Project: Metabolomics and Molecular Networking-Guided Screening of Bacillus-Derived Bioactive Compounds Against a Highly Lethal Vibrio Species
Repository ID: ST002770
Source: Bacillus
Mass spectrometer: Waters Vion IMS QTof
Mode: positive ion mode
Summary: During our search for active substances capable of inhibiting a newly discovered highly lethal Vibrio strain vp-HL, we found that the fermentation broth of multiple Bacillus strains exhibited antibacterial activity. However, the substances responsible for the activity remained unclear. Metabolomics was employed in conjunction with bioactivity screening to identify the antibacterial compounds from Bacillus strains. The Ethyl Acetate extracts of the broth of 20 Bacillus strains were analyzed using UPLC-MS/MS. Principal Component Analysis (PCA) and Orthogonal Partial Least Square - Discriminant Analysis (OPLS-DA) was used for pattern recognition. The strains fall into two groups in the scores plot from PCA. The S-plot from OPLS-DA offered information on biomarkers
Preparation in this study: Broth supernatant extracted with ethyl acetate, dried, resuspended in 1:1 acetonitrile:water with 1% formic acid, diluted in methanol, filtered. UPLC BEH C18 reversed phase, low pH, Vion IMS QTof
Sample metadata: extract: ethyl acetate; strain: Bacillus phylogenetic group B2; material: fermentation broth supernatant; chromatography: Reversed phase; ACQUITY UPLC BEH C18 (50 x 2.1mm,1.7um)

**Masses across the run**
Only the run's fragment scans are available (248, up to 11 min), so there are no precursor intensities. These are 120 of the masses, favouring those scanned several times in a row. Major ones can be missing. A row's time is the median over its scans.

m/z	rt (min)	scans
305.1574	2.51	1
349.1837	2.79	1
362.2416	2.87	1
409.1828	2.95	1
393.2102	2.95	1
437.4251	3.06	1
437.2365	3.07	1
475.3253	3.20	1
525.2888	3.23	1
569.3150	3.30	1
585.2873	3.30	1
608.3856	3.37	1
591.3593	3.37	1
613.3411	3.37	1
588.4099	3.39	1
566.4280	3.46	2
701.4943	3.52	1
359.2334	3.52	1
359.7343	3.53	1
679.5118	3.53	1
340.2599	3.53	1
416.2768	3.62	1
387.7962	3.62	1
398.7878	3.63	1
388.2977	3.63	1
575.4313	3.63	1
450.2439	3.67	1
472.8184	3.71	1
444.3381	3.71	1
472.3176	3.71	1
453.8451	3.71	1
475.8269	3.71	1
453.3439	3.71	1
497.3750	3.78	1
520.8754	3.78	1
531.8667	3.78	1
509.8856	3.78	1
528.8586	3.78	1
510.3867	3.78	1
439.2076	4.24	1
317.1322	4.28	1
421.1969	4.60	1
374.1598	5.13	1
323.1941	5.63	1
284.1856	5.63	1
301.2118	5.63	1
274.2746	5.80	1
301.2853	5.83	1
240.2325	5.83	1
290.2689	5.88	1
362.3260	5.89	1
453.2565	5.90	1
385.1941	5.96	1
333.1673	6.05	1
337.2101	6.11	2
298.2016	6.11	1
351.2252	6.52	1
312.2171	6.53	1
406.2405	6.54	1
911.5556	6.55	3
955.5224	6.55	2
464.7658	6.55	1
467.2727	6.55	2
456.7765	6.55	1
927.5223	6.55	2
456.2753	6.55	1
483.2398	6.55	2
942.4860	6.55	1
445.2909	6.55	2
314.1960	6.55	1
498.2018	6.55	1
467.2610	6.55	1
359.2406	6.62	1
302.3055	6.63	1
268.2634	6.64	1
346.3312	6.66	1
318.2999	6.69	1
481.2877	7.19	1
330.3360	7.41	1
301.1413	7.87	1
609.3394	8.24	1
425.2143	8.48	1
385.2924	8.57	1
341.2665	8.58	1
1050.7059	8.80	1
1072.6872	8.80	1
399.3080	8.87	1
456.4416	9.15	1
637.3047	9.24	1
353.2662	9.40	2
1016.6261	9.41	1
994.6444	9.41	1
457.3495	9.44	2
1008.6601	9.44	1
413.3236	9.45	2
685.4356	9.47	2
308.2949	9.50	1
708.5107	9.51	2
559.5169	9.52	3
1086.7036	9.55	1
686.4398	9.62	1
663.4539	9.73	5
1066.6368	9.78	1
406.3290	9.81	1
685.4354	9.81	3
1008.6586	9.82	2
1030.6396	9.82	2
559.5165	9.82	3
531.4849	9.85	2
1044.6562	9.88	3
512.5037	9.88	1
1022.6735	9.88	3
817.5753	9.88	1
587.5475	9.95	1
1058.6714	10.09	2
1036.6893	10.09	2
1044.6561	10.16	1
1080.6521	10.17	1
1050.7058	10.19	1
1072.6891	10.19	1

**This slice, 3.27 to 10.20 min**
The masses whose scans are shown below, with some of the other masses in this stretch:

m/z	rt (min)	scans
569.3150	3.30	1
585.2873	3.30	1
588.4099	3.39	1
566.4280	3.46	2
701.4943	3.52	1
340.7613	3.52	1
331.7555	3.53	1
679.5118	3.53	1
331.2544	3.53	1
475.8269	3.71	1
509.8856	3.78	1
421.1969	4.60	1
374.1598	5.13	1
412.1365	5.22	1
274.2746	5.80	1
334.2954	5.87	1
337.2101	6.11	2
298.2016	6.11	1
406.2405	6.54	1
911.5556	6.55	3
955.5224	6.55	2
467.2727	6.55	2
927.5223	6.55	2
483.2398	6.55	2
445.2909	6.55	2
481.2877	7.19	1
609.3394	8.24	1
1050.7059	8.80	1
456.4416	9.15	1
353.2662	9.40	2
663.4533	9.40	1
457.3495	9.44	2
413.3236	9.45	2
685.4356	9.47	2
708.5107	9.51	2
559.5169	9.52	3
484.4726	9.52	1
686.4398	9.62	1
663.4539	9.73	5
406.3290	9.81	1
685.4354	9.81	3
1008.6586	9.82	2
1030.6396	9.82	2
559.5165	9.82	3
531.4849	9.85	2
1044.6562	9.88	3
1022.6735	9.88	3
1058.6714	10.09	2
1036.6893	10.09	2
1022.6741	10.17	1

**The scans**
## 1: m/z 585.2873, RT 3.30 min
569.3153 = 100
Tentative composition C37H37N4O3+. Some main peaks are unassigned, so the spectrum may be mixed.

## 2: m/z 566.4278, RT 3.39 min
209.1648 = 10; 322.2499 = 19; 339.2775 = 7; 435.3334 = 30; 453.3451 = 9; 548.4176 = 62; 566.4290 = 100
Precursor loses H2O to 548.4176. Peaks explained: 548.4176 C30H54N5O4+, 435.3334 C24H43N4O3+, 322.2499 C18H32N3O2+, 209.1648 C12H21N2O+. Ion C30H56N5O5+, likely [M+H]+ of C30H55N5O5; structure open. Confidence 0.81.
Chance of each structure for C30H55N5O5 [M+H]+: O=C1CCCCCNC(=O)CCCCCNC(=O)CCCCCNC(=O)CCCCCNC(=O)CCCCCN1 (0.45); something else (0.55)

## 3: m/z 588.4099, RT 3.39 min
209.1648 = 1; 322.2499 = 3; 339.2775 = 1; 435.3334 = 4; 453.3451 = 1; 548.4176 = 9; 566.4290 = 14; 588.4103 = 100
Appears at about the same time as scan 2, and the two masses fit one molecule, C30H55N5O5, as [M+H]+ there and [M+Na]+ here. The ion is then C30H55N5NaO5+.

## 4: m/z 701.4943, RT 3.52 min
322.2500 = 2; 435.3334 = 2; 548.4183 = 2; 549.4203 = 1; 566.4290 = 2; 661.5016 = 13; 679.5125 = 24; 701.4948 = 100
Ion formula C36H66N6NaO6+; adduct and structure open. This ion alone may not settle the call.

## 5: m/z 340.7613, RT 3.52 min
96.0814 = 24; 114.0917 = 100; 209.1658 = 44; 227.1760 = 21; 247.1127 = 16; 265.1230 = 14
Low-mass fragments fit 114.0917 C6H12NO+, 96.0814 C6H10N+. No formula scored well. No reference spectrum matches.

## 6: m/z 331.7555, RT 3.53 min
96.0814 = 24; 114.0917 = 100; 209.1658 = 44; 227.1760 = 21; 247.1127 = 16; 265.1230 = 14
Low-mass fragments fit 114.0917 C6H12NO+, 96.0814 C6H10N+. No formula scored well. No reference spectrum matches.

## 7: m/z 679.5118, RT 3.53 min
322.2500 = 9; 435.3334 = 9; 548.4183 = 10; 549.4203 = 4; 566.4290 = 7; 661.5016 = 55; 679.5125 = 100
Precursor loses H2O to 661.5016. Fragments: 661.5016 C36H65N6O5+, 435.3334 C24H43N4O3+, 322.2500 C18H32N3O2+. [M+H]+ of C36H66N6O6; best candidate, uncertain: O=C1CCCCCNC(=O)CCCCCNC(=O)CCCCCNC(=O)CCCCCNC(=O)CCCCCNC(=O)CCCCCN1. Confidence 0.58.
Chance of each structure for C36H66N6O6 [M+H]+: O=C1CCCCCNC(=O)CCCCCNC(=O)CCCCCNC(=O)CCCCCNC(=O)CCCCCNC(=O)CCCCCN1 (0.58); something else (0.42)

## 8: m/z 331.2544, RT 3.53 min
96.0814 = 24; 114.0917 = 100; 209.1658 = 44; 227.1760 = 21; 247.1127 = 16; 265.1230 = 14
Low-mass fragments fit 114.0917 C6H12NO+, 96.0814 C6H10N+. No formula scored well. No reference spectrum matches.

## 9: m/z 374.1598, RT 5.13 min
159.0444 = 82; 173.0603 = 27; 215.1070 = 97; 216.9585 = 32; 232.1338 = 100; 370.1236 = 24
Ion formula C20H24NO6+; adduct and structure open. Confidence 0.99.
Chance of each structure: CC(C)CC(NC(=O)CC1C=CC(=O)O1)C1Cc2cccc(O)c2C(=O)O1 as [M+H]+ (in silico) (0.14); Bacillcoumacin D, CC(C)CC(NC(=O)C(O)C1CCC(=O)O1)C1Cc2cccc(O)c2C(=O)O1 as [M+H-H2O]+ (0.06); something else (0.80)

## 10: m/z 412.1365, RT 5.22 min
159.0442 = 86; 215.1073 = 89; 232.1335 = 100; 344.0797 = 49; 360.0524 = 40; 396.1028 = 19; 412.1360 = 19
Ion formula C20H23NNaO7+; adduct and structure open. This ion alone may not settle the call. Confidence 0.96.

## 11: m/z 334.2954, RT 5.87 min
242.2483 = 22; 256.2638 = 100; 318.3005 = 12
Assigned product ions: 256.2638 C16H34NO+, 242.2483 C15H32NO+. Ion formula C18H40NO4+; adduct and structure open. Confidence 0.93.

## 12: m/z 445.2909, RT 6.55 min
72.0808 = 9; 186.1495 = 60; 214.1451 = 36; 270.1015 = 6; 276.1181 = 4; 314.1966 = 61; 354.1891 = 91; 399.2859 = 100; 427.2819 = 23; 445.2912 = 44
Ion C22H41N2O7+, likely [M+H]+ of C22H40N2O7; structure open. Confidence 0.91. Class: Peptidomimetics. This ion alone may not settle the call.

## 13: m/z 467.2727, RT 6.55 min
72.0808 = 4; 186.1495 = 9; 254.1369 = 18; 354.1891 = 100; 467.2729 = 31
Elutes with scan 12, and together they fit one molecule, C22H40N2O7, as [M+H]+ there and [M+Na]+ here. So this ion is probably C22H40N2NaO7+.

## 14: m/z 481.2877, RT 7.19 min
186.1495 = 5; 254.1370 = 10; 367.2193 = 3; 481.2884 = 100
Fragments: 367.2193 C17H32N2NaO5+, 254.1370 C11H21NNaO4+, 186.1495 C10H20NO2+. Ion C23H42N2NaO7+, likely [M+Na]+ of C23H42N2O7; structure open. Confidence 0.98. Class: Peptidomimetics.
Chance of each structure for C23H42N2O7 [M+Na]+: Subenniatin B, CCC(C)C(C(=O)OC(C(=O)N(C)C(C(=O)O)C(C)C)C(C)C)N(C)C(=O)C(O)C(C)C (0.04); COC(=O)C(C(C)C)N(C)C(=O)C(OC(=O)C(C(C)C)N(C)C(=O)C(O)C(C)C)C(C)C (in silico) (0.03); CC(C)CC(C(=O)O)N(C)C(=O)C(OC(=O)C(C(C)C)N(C)C(=O)C(O)C(C)C)C(C)C (in silico) (0.03); something else (0.90)

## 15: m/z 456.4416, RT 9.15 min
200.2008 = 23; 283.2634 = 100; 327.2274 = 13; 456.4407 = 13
Assigned product ions: 283.2634 C18H35O2+, 200.2008 C12H26NO+. Ion formula C28H58NO3+; adduct and structure open. Confidence 0.95.

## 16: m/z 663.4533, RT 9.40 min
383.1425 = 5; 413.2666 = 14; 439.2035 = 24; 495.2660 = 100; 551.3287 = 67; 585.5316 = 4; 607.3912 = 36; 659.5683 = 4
Fragments: 607.3912 C38H56O4P+, 551.3287 C34H48O4P+, 495.2660 C30H40O4P+, 439.2035 C26H32O4P+. Tris(2,4-di-tert-butylphenyl)phosphate, C42H63O4P, [M+H]+, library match (level 2). SMILES CC(C)(C)c1ccc(OP(=O)(Oc2ccc(C(C)(C)C)cc2C(C)(C)C)Oc2ccc(C(C)(C)C)cc2C(C)(C)C)c(C(C)(C)C)c1. Belongs to Organic phosphoric acids and derivatives.

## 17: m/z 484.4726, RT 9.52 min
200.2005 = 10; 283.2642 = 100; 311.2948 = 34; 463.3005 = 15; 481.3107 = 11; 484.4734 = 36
Fragments: 311.2948 C20H39O2+, 283.2642 C18H35O2+. Ion formula C30H62NO3+; adduct and structure open. Confidence 0.93.

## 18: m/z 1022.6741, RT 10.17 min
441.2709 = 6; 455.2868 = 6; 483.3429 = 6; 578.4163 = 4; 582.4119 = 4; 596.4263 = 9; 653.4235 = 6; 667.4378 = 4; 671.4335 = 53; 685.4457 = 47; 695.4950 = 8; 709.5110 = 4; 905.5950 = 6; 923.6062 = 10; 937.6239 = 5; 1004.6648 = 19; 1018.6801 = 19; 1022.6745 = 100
Fragments: 1004.6648 C52H90N7O12+, 923.6062 C47H83N6O12+. Ion formula C52H92N7O13+; adduct and structure open. Confidence 1.00. Class: Peptidomimetics.

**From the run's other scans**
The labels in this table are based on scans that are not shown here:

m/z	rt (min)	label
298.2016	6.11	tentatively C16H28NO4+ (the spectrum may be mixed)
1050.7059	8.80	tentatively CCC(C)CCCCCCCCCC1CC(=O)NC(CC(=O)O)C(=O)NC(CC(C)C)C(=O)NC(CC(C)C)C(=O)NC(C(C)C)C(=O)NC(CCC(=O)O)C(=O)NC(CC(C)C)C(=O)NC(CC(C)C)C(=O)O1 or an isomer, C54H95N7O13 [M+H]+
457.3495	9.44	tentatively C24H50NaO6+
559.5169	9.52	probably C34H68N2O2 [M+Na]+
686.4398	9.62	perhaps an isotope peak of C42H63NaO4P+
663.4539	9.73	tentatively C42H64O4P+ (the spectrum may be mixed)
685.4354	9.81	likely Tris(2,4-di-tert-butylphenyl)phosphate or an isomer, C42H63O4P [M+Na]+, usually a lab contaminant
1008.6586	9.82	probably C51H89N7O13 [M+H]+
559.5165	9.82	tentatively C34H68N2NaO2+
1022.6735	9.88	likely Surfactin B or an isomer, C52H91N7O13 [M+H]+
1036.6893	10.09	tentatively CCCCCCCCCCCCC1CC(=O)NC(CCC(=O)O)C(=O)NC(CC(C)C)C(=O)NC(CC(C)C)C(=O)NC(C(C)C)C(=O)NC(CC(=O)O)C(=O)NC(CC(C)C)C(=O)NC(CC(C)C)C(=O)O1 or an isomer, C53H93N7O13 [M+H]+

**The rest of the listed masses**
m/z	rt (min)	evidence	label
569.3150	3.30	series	probably a PEG-type polymer or detergent, one of a series with steps of C2H4O
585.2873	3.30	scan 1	tentatively C37H37N4O3+ (the spectrum may be mixed)
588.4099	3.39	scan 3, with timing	probably [M+Na]+ of the molecule that gives 566.4280 (C30H55N5O5)
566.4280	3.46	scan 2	probably C30H55N5O5 [M+H]+
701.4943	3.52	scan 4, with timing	probably [M+Na]+ of the molecule that gives 679.5118 (C36H66N6O6), usually a lab contaminant
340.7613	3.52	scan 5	not assigned
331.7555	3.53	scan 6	not assigned
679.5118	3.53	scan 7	tentatively O=C1CCCCCNC(=O)CCCCCNC(=O)CCCCCNC(=O)CCCCCNC(=O)CCCCCNC(=O)CCCCCN1, C36H66N6O6 [M+H]+, usually a lab contaminant
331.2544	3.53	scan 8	not assigned
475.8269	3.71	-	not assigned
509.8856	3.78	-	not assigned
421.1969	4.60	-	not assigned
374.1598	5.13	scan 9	C20H24NO6+
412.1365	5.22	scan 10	probably C20H23NNaO7+
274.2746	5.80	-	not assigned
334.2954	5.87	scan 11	C18H40NO4+
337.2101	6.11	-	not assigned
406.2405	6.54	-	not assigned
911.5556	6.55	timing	probably [2M+Na]+ of the molecule that gives 445.2909 (C22H40N2O7)
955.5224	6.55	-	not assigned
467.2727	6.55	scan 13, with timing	probably [M+Na]+ of the molecule that gives 445.2909 (C22H40N2O7)
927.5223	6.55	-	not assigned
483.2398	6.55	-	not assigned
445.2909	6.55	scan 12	probably C22H40N2O7 [M+H]+
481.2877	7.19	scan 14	probably C23H42N2O7 [M+Na]+
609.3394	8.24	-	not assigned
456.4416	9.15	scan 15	C28H58NO3+
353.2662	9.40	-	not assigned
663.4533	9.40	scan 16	putatively Tris(2,4-di-tert-butylphenyl)phosphate, C42H63O4P [M+H]+, usually a lab contaminant
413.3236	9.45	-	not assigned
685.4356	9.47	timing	probably [M+Na]+ of the molecule that gives 663.4533 (putatively Tris(2,4-di-tert-butylphenyl)phosphate), usually a lab contaminant
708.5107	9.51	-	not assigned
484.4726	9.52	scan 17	C30H62NO3+
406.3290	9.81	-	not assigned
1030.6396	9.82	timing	probably [M+Na]+ of the molecule that gives 1008.6586 (C51H89N7O13)
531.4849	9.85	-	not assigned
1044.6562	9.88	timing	probably [M+Na]+ of the molecule that gives 1022.6735 (likely Surfactin B or an isomer)
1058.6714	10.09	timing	probably [M+Na]+ of the molecule that gives 1036.6893 (C53H93N7O13)
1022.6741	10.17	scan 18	C52H92N7O13+

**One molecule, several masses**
- At 3.46 min, 2 masses probably come from one molecule, C30H55N5O5: 566.4280 [M+H]+ and 588.4099 [M+Na]+.
- At 3.53 min, 2 masses probably come from one molecule, tentatively O=C1CCCCCNC(=O)CCCCCNC(=O)CCCCCNC(=O)CCCCCNC(=O)CCCCCNC(=O)CCCCCN1 (C36H66N6O6), usually a lab contaminant: 679.5118 [M+H]+ and 701.4943 [M+Na]+.
- At 6.55 min, 3 masses probably come from one molecule, C22H40N2O7: 445.2909 [M+H]+, 467.2727 [M+Na]+ and 911.5556 [2M+Na]+.
- At 9.40 min, 2 masses probably come from one molecule, putatively Tris(2,4-di-tert-butylphenyl)phosphate (C42H63O4P), usually a lab contaminant: 663.4533 [M+H]+ and 685.4356 [M+Na]+.
- At 9.82 min, 2 masses probably come from one molecule, C51H89N7O13: 1008.6586 [M+H]+ and 1030.6396 [M+Na]+.
- At 9.88 min, 2 masses probably come from one molecule, likely Surfactin B or an isomer (C52H91N7O13): 1022.6735 [M+H]+ and 1044.6562 [M+Na]+.
- At 10.09 min, 2 masses probably come from one molecule, tentatively CCCCCCCCCCCCC1CC(=O)NC(CCC(=O)O)C(=O)NC(CC(C)C)C(=O)NC(CC(C)C)C(=O)NC(C(C)C)C(=O)NC(CC(=O)O)C(=O)NC(CC(C)C)C(=O)NC(CC(C)C)C(=O)O1 or an isomer (C53H93N7O13): 1036.6893 [M+H]+ and 1058.6714 [M+Na]+.